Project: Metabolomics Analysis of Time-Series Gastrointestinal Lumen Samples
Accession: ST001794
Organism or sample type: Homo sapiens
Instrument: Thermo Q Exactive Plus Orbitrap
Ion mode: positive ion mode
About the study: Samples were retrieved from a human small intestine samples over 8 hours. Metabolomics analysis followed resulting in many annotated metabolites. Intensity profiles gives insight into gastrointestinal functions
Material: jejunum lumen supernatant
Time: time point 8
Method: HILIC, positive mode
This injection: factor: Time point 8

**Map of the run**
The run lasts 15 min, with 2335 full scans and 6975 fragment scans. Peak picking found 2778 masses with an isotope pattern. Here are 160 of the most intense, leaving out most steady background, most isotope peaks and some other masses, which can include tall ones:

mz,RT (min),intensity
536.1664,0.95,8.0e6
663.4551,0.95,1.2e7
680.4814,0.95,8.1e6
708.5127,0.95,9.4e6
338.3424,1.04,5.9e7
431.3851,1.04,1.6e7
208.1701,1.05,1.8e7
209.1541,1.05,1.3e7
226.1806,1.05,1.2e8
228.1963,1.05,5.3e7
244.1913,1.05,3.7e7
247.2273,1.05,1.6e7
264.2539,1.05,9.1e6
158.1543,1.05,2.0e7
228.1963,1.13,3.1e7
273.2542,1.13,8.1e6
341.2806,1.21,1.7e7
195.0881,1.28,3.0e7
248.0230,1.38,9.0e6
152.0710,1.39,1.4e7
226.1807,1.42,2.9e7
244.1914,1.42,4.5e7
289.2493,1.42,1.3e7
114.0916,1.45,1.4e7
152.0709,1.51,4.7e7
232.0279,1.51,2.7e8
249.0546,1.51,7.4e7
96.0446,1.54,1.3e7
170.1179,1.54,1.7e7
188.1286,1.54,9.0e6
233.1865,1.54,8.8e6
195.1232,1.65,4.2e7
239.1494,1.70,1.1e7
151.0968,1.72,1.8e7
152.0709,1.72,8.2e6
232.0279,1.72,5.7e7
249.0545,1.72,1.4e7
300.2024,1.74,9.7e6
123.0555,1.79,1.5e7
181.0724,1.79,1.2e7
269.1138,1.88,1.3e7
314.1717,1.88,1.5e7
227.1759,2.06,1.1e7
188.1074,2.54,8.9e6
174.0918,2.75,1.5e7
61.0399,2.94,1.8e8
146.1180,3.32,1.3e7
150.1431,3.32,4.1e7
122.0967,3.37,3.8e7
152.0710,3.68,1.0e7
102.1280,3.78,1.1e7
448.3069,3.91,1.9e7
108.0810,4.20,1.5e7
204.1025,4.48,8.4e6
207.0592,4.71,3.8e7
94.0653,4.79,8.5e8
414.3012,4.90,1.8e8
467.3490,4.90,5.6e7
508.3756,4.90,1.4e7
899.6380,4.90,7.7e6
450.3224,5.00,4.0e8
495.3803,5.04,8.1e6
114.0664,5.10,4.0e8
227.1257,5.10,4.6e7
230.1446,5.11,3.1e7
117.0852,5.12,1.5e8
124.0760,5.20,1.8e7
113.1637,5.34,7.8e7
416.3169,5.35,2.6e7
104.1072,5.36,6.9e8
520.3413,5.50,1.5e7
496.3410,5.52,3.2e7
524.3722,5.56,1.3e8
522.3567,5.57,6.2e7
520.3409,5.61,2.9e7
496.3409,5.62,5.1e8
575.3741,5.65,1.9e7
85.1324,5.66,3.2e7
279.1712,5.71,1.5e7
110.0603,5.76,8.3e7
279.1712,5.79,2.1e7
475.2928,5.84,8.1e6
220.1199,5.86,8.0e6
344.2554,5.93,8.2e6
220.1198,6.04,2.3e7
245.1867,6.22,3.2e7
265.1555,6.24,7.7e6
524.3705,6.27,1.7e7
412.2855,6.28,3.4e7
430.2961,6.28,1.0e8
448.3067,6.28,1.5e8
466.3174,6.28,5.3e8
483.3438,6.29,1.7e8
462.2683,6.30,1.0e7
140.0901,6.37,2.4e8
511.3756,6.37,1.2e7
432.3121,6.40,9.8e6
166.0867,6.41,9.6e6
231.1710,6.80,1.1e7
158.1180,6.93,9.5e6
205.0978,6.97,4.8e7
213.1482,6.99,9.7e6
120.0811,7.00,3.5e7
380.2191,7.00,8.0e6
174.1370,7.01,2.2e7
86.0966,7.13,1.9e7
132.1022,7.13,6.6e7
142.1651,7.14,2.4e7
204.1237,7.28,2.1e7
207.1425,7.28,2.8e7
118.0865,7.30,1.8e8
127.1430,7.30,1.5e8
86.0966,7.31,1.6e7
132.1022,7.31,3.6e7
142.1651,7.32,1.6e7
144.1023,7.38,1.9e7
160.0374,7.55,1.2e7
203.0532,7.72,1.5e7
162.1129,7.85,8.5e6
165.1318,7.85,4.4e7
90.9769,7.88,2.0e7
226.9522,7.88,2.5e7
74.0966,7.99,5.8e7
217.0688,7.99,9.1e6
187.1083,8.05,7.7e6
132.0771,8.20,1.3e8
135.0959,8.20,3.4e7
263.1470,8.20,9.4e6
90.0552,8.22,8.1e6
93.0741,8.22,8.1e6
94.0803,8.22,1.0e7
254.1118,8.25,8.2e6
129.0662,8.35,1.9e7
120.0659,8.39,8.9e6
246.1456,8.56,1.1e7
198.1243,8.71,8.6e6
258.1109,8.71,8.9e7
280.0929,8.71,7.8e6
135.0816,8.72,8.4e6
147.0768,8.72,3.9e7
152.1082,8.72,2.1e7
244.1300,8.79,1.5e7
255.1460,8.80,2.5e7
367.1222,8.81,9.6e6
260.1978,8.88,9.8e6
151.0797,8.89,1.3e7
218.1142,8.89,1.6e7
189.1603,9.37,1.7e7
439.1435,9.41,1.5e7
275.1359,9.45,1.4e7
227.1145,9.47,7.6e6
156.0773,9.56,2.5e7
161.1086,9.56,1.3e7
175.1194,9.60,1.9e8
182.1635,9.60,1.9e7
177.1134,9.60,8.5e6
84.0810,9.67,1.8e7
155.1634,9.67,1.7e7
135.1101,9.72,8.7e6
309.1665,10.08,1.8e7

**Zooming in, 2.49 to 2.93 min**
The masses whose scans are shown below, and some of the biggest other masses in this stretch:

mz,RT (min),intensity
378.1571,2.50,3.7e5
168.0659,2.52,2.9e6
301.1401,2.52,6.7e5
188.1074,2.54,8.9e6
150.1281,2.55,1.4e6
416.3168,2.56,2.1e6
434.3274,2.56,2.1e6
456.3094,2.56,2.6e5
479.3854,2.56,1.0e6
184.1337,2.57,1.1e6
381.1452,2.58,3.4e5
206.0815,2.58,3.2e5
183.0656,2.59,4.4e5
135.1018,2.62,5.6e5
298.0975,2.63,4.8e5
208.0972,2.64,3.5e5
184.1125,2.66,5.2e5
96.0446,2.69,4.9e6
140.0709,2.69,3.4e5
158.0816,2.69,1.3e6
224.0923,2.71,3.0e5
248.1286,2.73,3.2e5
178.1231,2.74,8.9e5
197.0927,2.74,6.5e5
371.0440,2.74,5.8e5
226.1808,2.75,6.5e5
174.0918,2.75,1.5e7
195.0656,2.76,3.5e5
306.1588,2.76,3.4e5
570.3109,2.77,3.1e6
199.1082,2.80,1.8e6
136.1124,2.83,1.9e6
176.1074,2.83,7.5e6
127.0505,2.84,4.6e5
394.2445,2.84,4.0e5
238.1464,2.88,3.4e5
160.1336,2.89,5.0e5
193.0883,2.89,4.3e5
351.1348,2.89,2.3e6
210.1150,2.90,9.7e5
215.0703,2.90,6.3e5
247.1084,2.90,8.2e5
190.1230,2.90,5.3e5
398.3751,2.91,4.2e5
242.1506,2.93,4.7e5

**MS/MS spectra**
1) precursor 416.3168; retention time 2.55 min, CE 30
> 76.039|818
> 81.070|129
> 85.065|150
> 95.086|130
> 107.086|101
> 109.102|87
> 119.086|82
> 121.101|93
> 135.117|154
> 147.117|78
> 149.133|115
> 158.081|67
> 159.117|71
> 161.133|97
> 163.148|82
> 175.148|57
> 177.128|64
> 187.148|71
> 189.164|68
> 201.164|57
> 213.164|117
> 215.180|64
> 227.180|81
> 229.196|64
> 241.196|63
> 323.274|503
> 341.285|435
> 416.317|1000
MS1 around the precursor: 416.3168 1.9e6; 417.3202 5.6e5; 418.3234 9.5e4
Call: Composition C26H42NO3+; not identified further. Confidence 1.00. Class: Steroids and steroid derivatives. May be an in-source fragment.

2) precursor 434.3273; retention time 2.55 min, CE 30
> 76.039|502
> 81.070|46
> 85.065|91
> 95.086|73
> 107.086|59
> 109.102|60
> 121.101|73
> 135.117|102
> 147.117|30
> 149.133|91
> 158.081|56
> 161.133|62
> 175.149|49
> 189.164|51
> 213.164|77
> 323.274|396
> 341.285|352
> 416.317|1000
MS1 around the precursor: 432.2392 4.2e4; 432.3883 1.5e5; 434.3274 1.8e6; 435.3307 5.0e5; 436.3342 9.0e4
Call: Putatively Glycolithocholic acid (C26H43NO4, [M+H]+): CC(CCC(=O)NCC(=O)O)C1CCC2C3CCC4CC(O)CCC4(C)C3CCC12C. Compound class: Lipids and lipid-like molecules / Steroids and steroid derivatives.

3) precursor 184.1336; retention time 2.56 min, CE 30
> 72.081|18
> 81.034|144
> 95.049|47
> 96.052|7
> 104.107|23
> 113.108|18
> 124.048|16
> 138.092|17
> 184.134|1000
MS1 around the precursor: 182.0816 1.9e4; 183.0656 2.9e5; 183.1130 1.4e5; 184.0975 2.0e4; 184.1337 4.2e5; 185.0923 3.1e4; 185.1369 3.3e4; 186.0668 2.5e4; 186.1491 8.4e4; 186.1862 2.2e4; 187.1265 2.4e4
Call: Composition C10H18NO2+; not identified further. Confidence 1.00.

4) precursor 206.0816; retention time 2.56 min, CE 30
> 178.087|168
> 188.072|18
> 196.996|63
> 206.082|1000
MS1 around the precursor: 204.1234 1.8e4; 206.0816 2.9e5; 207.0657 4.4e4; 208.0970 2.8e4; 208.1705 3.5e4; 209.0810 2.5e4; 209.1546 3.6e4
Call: Likely formula C11H11NO3 ([M+H]+, ion C11H12NO3+). Confidence 0.76.

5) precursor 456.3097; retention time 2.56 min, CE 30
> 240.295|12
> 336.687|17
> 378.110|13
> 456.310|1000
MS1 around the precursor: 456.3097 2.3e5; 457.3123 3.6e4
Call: Comes out with scan 2, and the two masses fit one molecule, C26H43NO4, as [M+H]+ there and [M+Na]+ here. So this ion is probably C26H43NNaO4+.

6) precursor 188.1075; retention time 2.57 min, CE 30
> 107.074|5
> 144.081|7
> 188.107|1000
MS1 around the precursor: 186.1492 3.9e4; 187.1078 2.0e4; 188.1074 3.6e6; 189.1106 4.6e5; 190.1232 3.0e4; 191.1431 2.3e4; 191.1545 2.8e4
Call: Likely formula C12H13NO ([M+H]+, ion C12H14NO+). Confidence 0.77.

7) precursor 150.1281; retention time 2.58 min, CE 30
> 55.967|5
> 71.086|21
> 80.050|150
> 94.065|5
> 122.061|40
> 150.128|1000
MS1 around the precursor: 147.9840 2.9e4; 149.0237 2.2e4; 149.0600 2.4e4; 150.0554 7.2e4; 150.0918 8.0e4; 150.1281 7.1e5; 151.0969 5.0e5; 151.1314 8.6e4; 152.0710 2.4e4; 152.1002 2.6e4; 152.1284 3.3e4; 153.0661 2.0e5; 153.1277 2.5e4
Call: Composition C10H16N+; not identified further. Confidence 1.00. Class: Pyridines and derivatives.
Ranked candidates for C10H16N [M]+:
1-pentylpyridin-1-ium, CCCCC[n+]1ccccc1: 0.16
1-(3-methylbutyl)pyridin-1-ium, CC(C)CC[n+]1ccccc1: 0.10
not listed: 0.74

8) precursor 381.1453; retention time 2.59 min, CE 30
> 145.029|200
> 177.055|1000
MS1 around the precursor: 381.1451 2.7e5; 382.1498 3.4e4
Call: Tentatively COc1cc(C=CC(=O)NC(Cc2c[nH]c3ccccc23)C(=O)O)ccc1O (C21H20N2O5, [M+H]+). Confidence 0.50.
Ranked candidates for C21H20N2O5 [M+H]+:
COc1cc(C=CC(=O)NC(Cc2c[nH]c3ccccc23)C(=O)O)ccc1O: 0.50
COc1cc(C=CC(=O)OC(=O)C(N)Cc2c[nH]c3ccccc23)ccc1O (in silico): 0.04
not listed: 0.46

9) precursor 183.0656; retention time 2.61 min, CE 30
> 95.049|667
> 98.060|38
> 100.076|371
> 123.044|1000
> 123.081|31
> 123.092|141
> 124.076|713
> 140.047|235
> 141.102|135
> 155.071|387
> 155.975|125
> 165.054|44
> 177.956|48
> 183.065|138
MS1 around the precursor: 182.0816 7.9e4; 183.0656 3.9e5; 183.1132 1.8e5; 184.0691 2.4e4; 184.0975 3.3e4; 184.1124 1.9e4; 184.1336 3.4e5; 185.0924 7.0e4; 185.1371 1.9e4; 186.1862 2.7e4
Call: Likely Syringaldehyde, COc1cc(C=O)cc(OC)c1O (C9H10O4, [M+H]+). Confidence 0.75. Class: Phenols.
Ranked candidates for C9H10O4 [M+H]+:
Syringaldehyde, COc1cc(C=O)cc(OC)c1O: 0.75
not listed: 0.25

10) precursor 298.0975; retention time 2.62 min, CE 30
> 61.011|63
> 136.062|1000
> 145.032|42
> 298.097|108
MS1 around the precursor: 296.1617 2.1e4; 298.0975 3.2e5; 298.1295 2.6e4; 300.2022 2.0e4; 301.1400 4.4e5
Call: [M+H]+, C11H15N5O3S, n1cnc(N)c2ncn(C3OC(CSC)C(O)C3O)c12, 5'-methylthioadenosine [level 2] Isomers are not excluded. Compound class: 5-deoxyribonucleosides.

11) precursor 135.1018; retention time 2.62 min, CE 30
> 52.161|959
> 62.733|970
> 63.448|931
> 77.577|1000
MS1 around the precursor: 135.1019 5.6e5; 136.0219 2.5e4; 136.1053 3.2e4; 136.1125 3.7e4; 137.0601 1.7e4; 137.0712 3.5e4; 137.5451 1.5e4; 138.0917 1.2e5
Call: Composition C6H15O3+; not identified further. A better scan would help confirm this. Some main peaks are unassigned, so the spectrum may be mixed.

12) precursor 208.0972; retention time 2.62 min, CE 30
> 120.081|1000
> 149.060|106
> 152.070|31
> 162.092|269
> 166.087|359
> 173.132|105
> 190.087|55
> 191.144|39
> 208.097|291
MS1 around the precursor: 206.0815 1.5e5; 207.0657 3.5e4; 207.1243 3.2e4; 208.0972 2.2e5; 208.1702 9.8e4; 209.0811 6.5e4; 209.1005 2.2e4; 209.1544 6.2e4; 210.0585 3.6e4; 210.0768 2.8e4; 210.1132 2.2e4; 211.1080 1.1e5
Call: Composition C11H14NO3+; not identified further. Confidence 1.00. Class: Carboxylic acids and derivatives.

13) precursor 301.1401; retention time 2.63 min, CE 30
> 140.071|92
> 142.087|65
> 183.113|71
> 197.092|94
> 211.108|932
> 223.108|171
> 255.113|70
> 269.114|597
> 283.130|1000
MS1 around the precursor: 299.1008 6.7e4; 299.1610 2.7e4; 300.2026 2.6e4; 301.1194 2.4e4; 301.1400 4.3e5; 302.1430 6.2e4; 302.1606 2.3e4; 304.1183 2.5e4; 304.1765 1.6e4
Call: Likely formula C13H20N2O6 ([M+H]+, ion C13H21N2O6+). Confidence 0.93.

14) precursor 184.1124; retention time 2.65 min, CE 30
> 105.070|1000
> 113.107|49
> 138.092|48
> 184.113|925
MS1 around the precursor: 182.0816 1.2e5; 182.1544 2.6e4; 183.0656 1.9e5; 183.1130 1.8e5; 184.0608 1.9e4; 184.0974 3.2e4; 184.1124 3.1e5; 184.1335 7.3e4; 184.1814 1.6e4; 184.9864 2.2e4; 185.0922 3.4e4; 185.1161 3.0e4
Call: Likely formula C13H14N ([M]+, ion C13H14N+). Confidence 0.97.
Ranked candidates for C13H14N [M]+:
1-[(3-methylphenyl)methyl]pyridin-1-ium, Cc1cccc(C[n+]2ccccc2)c1: 0.18
1-(2-phenylethyl)pyridin-1-ium, c1ccc(CC[n+]2ccccc2)cc1: 0.14
1-[(2-methylphenyl)methyl]pyridin-1-ium, Cc1ccccc1C[n+]1ccccc1: 0.08
not listed: 0.60

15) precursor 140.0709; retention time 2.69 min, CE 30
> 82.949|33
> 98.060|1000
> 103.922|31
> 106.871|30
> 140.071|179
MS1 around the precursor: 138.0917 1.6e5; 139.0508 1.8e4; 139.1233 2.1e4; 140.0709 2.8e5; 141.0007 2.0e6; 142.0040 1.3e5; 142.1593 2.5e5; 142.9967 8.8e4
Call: Likely formula C7H9NO2 ([M+H]+, ion C7H10NO2+). Confidence 0.96.
Ranked candidates for C7H9NO2 [M+H]+:
CC(=O)c1oc(C)nc1C: 0.42
not listed: 0.58

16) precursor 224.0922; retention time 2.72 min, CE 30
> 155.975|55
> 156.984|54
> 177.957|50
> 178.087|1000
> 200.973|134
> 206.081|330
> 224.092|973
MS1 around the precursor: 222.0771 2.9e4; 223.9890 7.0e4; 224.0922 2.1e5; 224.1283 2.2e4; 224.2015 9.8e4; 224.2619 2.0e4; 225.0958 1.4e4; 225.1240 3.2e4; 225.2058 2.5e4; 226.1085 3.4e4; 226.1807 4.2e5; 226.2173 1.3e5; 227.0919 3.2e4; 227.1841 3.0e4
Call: Likely formula C11H13NO4 ([M+H]+, ion C11H14NO4+). Confidence 0.73. The spectrum may be mixed.

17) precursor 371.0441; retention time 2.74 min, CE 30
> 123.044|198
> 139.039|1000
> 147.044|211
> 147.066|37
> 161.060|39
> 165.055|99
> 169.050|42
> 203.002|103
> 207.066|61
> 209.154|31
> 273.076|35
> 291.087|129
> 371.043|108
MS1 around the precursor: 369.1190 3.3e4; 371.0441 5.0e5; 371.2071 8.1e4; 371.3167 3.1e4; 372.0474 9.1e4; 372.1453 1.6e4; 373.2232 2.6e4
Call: Composition C15H15O9S+; not identified further. Confidence 1.00. Class: Flavonoids.

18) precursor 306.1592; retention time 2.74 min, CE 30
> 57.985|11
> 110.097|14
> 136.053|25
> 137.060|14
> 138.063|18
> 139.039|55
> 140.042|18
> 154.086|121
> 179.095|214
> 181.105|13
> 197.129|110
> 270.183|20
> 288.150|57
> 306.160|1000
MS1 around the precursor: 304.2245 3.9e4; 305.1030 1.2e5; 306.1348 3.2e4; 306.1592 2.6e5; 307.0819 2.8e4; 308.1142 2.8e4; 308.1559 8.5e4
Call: Low-mass fragments fit 154.086 C8H12NO2+, 110.097 C7H12N+.

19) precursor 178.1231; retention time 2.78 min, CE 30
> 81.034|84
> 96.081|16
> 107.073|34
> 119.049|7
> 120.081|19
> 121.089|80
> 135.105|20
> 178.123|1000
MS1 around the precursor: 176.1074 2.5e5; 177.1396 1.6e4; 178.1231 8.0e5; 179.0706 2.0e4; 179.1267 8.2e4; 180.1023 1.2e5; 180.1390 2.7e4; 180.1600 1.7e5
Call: Composition C11H16NO+; not identified further. Confidence 0.97.

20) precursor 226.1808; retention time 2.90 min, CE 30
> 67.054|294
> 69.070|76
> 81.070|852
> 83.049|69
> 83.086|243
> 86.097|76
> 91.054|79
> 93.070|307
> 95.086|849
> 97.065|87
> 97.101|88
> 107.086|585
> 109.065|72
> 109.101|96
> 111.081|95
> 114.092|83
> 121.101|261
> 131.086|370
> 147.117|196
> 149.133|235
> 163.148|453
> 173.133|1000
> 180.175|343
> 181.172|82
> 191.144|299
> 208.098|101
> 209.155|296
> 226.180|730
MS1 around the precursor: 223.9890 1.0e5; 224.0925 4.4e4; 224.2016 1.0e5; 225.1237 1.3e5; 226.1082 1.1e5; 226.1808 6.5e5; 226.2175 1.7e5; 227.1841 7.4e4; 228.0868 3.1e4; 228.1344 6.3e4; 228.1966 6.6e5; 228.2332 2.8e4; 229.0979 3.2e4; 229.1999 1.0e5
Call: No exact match. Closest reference: Brassylic acid, O=C(O)CCCCCCCCCCCC(=O)O ([M+H-H2O]+ 227.1642), shifted by -0.9840 (+HN -O). That gives C13H24NO2+. The scaffold is a hypothesis.

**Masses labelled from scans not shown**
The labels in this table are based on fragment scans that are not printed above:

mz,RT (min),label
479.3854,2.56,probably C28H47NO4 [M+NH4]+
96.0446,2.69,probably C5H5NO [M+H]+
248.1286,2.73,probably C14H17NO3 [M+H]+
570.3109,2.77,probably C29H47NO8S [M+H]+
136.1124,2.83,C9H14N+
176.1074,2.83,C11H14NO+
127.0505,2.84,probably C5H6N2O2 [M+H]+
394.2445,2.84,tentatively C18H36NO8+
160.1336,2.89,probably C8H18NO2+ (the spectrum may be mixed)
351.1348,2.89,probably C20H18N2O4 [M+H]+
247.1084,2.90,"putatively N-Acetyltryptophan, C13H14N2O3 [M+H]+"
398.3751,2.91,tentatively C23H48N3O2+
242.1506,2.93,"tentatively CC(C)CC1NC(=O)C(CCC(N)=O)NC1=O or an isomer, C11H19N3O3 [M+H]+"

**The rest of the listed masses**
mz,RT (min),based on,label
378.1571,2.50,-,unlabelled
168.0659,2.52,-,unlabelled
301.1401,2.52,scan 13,probably C13H20N2O6 [M+H]+
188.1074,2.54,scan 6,probably C12H13NO [M+H]+
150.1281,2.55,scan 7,C10H16N+
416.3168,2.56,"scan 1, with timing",probably [M+H-H2O]+ of the molecule that gives 434.3274 (putatively Glycolithocholic acid)
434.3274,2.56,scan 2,"putatively Glycolithocholic acid, C26H43NO4 [M+H]+"
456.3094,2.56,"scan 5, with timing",probably [M+Na]+ of the molecule that gives 434.3274 (putatively Glycolithocholic acid)
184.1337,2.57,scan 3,C10H18NO2+
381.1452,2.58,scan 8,"tentatively COc1cc(C=CC(=O)NC(Cc2c[nH]c3ccccc23)C(=O)O)ccc1O, C21H20N2O5 [M+H]+"
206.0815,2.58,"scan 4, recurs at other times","probably C11H11NO3 [M+H]+ (perhaps background, or a peak's tail)"
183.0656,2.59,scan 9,"likely Syringaldehyde, C9H10O4 [M+H]+"
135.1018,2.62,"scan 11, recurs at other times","probably C6H15O3+ (the spectrum may be mixed) (perhaps background, or a peak's tail)"
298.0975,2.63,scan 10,"putatively 5'-methylthioadenosine, C11H15N5O3S [M+H]+"
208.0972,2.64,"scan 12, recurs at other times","C11H14NO3+ (perhaps background, or a peak's tail)"
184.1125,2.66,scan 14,probably C13H14N [M]+
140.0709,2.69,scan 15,probably C7H9NO2 [M+H]+
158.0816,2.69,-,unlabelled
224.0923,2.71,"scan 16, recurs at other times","probably C11H13NO4 [M+H]+ (the spectrum may be mixed) (perhaps background, or a peak's tail)"
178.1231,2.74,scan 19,C11H16NO+
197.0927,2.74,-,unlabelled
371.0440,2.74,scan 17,C15H15O9S+
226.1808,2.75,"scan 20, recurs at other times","C13H24NO2+ (perhaps background, or a peak's tail)"
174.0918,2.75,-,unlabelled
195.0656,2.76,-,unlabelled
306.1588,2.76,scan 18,unlabelled
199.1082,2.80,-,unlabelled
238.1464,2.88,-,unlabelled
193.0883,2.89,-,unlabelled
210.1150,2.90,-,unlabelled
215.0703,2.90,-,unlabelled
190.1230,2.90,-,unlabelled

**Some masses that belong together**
- At 2.56 min, 3 masses probably come from one molecule, putatively Glycolithocholic acid (C26H43NO4): 434.3274 [M+H]+, 456.3094 [M+Na]+ and 416.3168 [M+H-H2O]+.